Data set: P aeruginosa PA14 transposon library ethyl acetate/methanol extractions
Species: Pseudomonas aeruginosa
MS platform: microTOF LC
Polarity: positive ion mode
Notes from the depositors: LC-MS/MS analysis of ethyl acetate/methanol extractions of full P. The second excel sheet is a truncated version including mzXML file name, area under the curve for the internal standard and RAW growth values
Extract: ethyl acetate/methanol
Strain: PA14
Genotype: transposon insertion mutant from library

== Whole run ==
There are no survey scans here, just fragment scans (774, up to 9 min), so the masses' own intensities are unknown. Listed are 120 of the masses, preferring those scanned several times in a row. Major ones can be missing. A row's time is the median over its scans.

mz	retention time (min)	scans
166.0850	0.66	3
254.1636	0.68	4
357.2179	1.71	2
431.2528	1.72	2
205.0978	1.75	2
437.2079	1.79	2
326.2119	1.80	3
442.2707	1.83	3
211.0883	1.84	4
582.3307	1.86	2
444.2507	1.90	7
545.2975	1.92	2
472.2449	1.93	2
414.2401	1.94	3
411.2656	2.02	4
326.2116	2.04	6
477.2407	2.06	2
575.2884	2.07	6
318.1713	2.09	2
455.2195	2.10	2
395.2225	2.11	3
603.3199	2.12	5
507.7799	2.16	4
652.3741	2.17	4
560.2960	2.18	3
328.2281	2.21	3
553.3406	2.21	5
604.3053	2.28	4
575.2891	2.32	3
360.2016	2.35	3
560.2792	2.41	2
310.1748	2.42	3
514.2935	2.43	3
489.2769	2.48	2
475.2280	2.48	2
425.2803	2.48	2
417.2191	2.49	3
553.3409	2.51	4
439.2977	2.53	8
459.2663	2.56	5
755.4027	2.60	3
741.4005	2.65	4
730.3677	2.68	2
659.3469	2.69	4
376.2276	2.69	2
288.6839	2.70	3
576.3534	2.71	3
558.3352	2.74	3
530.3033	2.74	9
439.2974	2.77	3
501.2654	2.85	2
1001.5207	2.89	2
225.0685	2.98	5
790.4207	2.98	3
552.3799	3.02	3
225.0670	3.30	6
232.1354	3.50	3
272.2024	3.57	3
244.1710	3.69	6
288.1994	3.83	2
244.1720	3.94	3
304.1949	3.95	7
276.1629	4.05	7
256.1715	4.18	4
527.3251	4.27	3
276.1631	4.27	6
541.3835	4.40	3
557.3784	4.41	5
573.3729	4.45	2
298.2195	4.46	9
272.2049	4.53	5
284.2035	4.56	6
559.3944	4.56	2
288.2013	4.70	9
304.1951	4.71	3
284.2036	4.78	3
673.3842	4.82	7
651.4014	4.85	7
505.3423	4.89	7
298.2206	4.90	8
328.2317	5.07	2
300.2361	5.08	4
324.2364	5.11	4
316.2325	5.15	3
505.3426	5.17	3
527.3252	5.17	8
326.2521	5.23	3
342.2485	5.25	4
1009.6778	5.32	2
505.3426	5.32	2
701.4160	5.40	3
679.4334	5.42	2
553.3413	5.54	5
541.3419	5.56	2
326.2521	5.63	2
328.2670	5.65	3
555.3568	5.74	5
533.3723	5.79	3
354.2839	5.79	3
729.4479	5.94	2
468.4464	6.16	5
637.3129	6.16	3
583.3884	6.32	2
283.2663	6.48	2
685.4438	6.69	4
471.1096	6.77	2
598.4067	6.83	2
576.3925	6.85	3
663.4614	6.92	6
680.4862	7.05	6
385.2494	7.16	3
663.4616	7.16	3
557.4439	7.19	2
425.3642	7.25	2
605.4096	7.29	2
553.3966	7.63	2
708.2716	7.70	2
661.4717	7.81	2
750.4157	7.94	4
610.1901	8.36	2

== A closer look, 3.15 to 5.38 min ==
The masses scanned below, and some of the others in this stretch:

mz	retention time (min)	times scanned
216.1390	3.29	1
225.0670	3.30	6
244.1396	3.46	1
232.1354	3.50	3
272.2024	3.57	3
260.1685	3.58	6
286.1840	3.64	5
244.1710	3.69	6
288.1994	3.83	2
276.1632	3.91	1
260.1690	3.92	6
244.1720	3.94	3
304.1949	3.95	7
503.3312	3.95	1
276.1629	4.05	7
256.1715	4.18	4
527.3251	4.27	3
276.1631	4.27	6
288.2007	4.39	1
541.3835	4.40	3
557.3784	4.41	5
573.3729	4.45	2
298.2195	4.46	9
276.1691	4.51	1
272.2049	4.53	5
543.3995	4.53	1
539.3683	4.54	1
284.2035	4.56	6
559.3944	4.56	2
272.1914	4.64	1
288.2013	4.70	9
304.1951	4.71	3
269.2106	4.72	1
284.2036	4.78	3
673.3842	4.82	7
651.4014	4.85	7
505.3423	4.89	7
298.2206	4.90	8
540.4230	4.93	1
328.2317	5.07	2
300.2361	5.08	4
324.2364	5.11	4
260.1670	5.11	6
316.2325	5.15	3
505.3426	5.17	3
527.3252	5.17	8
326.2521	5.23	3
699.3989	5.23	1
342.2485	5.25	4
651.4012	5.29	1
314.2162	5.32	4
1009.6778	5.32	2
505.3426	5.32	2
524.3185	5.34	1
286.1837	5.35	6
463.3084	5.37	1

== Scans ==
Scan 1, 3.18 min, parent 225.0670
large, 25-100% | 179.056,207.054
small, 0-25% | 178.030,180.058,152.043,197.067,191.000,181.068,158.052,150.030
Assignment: Ion formula C13H9N2O2+; adduct and structure open. This scan alone may not settle the call.

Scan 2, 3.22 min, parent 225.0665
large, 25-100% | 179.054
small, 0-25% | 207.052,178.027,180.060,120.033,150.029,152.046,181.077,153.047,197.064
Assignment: Best ion formula, uncertain: C13H9N2O2+. This scan alone may not settle the call. Much of the strong signal is not assigned to this ion.

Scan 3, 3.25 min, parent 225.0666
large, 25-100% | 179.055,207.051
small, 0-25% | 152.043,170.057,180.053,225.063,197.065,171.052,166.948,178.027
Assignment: Ion formula C13H9N2O2+; adduct and structure open. This scan alone may not settle the call. Much of the strong signal is not assigned to this ion.

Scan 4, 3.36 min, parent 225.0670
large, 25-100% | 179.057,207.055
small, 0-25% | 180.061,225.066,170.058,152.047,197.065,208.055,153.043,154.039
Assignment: Best ion formula, uncertain: C13H9N2O2+. This scan alone may not settle the call. Much of the strong signal is not assigned to this ion.

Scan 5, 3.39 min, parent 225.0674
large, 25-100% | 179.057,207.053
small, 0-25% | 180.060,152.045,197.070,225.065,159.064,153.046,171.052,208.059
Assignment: Best ion formula, uncertain: C13H9N2O2+. This scan alone may not settle the call. Much of the strong signal is not assigned to this ion.

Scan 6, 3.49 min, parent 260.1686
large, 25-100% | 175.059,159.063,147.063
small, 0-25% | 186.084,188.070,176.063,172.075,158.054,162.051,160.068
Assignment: Likely calcium adduct ion: CaC15H26N+. This scan alone may not settle the call.

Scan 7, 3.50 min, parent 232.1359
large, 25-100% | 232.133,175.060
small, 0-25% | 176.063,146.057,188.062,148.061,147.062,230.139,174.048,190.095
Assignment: Best ion formula, uncertain: C14H18NO2+. This scan alone may not settle the call. Much of the strong signal is not assigned to this ion.

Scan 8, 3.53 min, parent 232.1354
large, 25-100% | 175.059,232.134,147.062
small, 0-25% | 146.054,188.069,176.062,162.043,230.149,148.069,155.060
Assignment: Best ion formula, uncertain: C14H18NO2+. This scan alone may not settle the call. Much of the strong signal is not assigned to this ion.

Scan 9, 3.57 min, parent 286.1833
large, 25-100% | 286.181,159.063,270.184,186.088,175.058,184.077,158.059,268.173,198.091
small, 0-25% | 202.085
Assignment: Ion formula C18H24NO2+; adduct and structure open. This scan alone may not settle the call. Much of the strong signal is not assigned to this ion.

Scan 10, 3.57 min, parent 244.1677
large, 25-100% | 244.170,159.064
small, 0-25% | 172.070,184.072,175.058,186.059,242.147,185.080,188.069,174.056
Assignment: Best ion formula, uncertain: C16H22NO+. Much of the strong signal is not assigned to this ion.

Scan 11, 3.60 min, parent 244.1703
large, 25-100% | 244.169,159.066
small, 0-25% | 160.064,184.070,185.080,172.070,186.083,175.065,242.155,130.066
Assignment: Tentatively HHQ, CCCCCCCc1cc(=O)c2ccccc2[nH]1 (C16H21NO, [M+H]+). Much of the strong signal is not assigned to this ion.

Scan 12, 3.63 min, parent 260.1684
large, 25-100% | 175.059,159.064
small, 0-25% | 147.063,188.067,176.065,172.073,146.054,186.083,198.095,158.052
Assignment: Likely calcium adduct ion: CaC15H26N+.

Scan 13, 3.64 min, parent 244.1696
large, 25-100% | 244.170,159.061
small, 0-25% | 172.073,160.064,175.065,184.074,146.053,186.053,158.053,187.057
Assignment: Ion formula C16H22NO+; adduct and structure open. This scan alone may not settle the call. Much of the strong signal is not assigned to this ion.

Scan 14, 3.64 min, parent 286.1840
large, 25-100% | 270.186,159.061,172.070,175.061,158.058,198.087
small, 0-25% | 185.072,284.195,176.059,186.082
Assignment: Best ion formula, uncertain: C18H24NO2+. This scan alone may not settle the call.

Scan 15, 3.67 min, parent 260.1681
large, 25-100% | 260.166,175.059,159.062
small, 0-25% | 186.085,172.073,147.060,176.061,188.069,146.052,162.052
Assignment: Best ion formula, uncertain: C16H22NO2+. This scan alone may not settle the call.

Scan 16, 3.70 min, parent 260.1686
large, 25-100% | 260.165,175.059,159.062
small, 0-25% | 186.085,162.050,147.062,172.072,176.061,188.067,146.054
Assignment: Likely calcium adduct ion: CaC15H26N+. This scan alone may not settle the call.

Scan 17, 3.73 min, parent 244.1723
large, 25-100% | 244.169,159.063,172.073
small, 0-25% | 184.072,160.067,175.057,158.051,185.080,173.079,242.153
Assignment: Best ion formula, uncertain: C16H22NO+. This scan alone may not settle the call. Much of the strong signal is not assigned to this ion.

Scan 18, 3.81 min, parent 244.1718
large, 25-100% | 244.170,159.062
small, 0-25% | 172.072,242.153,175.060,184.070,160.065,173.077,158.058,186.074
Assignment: Best ion formula, uncertain: C16H22NO+. This scan alone may not settle the call.

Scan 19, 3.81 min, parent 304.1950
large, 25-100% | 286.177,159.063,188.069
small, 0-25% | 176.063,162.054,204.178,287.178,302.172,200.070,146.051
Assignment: Best ion formula, uncertain: C18H26NO3+. This scan alone may not settle the call. Much of the strong signal is not assigned to this ion.

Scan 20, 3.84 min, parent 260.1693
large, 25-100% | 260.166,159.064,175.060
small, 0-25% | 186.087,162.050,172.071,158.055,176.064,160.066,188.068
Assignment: Likely calcium adduct ion: CaC15H26N+.

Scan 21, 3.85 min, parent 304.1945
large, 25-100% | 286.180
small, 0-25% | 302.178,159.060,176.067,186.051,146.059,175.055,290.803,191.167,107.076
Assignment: Ion formula C18H26NO3+; adduct and structure open. Likely class: Quinolines and derivatives. This scan alone may not settle the call.
Peak assignments:
  146.059: C9H8NO+ (loss of C9H18O2)
  286.180: C18H24NO2+ (loss of H2O)

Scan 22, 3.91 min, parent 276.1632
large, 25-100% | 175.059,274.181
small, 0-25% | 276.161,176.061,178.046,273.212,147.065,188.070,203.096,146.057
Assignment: Best ion formula, uncertain: C16H22NO3+. This scan alone may not settle the call. Much of the strong signal is not assigned to this ion.

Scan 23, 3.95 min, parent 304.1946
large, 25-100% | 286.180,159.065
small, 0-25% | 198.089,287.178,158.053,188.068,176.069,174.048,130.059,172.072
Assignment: Best ion formula, uncertain: C18H26NO3+.
Peak assignments:
  176.069: C10H10NO2+ (loss of C8H16O)
  286.180: C18H24NO2+ (loss of H2O)

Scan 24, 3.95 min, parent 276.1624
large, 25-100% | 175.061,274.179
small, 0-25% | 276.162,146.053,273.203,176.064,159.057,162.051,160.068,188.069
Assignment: Best ion formula, uncertain: C16H22NO3+. This scan alone may not settle the call.

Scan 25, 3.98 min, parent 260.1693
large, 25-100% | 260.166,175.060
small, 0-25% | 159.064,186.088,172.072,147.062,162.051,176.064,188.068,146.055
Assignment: Likely calcium adduct ion: CaC15H26N+.

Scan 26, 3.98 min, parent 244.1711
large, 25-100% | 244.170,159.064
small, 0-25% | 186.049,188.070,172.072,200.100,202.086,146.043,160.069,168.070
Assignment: Best ion formula, uncertain: C16H22NO+. Much of the strong signal is not assigned to this ion.

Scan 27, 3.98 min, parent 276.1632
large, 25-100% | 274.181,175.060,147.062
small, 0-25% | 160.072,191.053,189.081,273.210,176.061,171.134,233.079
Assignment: Best ion formula, uncertain: C16H22NO3+. This scan alone may not settle the call. Much of the strong signal is not assigned to this ion.

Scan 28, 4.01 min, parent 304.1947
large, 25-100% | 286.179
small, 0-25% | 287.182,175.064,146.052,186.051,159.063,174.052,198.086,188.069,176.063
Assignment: Best ion formula, uncertain: C18H26NO3+. This scan alone may not settle the call.
Peak assignments:
  188.069: C11H10NO2+ (loss of C7H16O)
  286.179: C18H24NO2+ (loss of H2O)

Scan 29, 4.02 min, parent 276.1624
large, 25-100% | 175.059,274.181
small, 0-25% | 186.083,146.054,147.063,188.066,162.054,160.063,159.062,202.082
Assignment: Best ion formula, uncertain: C16H22NO3+. This scan alone may not settle the call. Much of the strong signal is not assigned to this ion.

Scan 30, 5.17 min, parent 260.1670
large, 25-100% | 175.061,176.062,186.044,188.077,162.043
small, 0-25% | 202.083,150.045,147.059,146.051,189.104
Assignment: Best ion formula, uncertain: C16H22NO2+. This scan alone may not settle the call.

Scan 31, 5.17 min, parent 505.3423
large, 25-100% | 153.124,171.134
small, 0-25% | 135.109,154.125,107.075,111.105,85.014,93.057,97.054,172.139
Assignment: Best ion formula, uncertain: C26H49O9+. This scan alone may not settle the call. Much of the strong signal is not assigned to this ion.

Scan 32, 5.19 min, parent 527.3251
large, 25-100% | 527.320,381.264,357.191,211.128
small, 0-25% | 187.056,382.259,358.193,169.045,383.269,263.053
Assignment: Likely Rha-C10-C10, CCCCCCCC(CC(=O)O)OC(=O)CC(CCCCCCC)OC1OC(C)C(O)C(O)C1O or a close isomer (C26H48O9, [M+Na]+). Likely class: Fatty Acyls.
Peak assignments:
  211.128: C10H20NaO3+
  527.320: precursor

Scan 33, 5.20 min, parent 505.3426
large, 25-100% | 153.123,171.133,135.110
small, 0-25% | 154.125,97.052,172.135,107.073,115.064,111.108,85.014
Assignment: Appears at about the same time as scan 32, and the two masses fit one molecule, C26H48O9, as [M+Na]+ there and [M+H]+ here. So this ion is probably C26H49O9+.

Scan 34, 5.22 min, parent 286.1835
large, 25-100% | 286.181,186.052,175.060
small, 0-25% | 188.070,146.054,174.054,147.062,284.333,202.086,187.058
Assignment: Best ion formula, uncertain: C18H24NO2+. This scan alone may not settle the call.

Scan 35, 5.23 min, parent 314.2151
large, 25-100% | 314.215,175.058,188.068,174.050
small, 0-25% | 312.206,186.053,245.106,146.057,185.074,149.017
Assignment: Best ion formula, uncertain: C20H28NO2+. This scan alone may not settle the call. Much of the strong signal is not assigned to this ion.

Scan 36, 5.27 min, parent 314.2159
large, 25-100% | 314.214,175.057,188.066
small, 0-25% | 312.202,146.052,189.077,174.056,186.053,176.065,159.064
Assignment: Best ion formula, uncertain: C20H28NO2+. This scan alone may not settle the call. Much of the strong signal is not assigned to this ion.

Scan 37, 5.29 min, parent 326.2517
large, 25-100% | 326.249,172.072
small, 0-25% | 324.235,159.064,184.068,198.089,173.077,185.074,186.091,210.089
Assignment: Best ion formula, uncertain: C22H32NO+.

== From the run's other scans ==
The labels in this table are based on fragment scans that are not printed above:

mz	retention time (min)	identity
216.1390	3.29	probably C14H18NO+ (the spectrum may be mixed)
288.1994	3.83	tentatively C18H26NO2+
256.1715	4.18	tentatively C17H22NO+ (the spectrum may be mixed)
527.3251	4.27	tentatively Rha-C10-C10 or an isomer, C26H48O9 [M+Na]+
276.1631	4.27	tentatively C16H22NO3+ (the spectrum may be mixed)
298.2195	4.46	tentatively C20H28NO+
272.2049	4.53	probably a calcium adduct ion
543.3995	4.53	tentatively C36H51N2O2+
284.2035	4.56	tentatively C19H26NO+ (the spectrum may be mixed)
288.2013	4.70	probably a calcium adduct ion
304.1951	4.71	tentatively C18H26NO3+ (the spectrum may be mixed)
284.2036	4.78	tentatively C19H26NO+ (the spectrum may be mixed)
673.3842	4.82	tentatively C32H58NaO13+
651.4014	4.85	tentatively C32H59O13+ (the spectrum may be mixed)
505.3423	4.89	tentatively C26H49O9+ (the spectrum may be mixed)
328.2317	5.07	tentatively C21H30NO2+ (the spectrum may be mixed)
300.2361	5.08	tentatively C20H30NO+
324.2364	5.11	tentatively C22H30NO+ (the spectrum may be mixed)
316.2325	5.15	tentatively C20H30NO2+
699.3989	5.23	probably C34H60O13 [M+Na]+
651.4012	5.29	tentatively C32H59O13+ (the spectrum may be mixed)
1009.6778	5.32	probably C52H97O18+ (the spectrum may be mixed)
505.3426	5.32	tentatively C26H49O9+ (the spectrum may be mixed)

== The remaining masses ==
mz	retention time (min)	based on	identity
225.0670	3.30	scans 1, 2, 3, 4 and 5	probably C13H9N2O2+
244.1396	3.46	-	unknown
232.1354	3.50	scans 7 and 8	tentatively C14H18NO2+ (the spectrum may be mixed)
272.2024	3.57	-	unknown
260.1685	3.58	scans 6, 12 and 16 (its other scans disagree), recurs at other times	probably a calcium adduct ion (perhaps background, or a peak's tail)
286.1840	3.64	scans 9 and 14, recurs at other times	probably C18H24NO2+ (the spectrum may be mixed) (perhaps background, or a peak's tail)
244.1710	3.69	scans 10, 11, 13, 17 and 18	tentatively HHQ, C16H21NO [M+H]+ (the spectrum may be mixed)
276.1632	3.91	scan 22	tentatively C16H22NO3+ (the spectrum may be mixed)
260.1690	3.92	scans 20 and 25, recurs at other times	probably a calcium adduct ion (perhaps background, or a peak's tail)
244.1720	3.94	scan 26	tentatively C16H22NO+ (the spectrum may be mixed)
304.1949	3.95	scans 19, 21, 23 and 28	tentatively C18H26NO3+ (the spectrum may be mixed)
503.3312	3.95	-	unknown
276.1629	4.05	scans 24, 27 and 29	tentatively C16H22NO3+
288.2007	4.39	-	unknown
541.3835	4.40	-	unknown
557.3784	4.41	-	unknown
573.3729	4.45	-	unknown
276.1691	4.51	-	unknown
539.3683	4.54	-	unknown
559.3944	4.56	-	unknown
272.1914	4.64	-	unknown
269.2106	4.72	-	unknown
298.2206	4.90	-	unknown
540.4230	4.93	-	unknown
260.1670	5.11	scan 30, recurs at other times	tentatively C16H22NO2+ (perhaps background, or a peak's tail)
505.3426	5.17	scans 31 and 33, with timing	probably [M+H]+ of the molecule that gives 527.3252 (likely Rha-C10-C10 or an isomer)
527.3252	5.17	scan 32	likely Rha-C10-C10 or an isomer, C26H48O9 [M+Na]+
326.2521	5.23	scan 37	tentatively C22H32NO+
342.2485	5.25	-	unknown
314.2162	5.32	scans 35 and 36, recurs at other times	tentatively C20H28NO2+ (the spectrum may be mixed) (perhaps background, or a peak's tail)
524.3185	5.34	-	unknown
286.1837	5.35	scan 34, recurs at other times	tentatively C18H24NO2+ (perhaps background, or a peak's tail)
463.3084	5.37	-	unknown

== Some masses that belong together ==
- At 5.17 min, 2 masses probably come from one molecule, likely Rha-C10-C10 or an isomer (C26H48O9): 527.3252 [M+Na]+ and 505.3426 [M+H]+.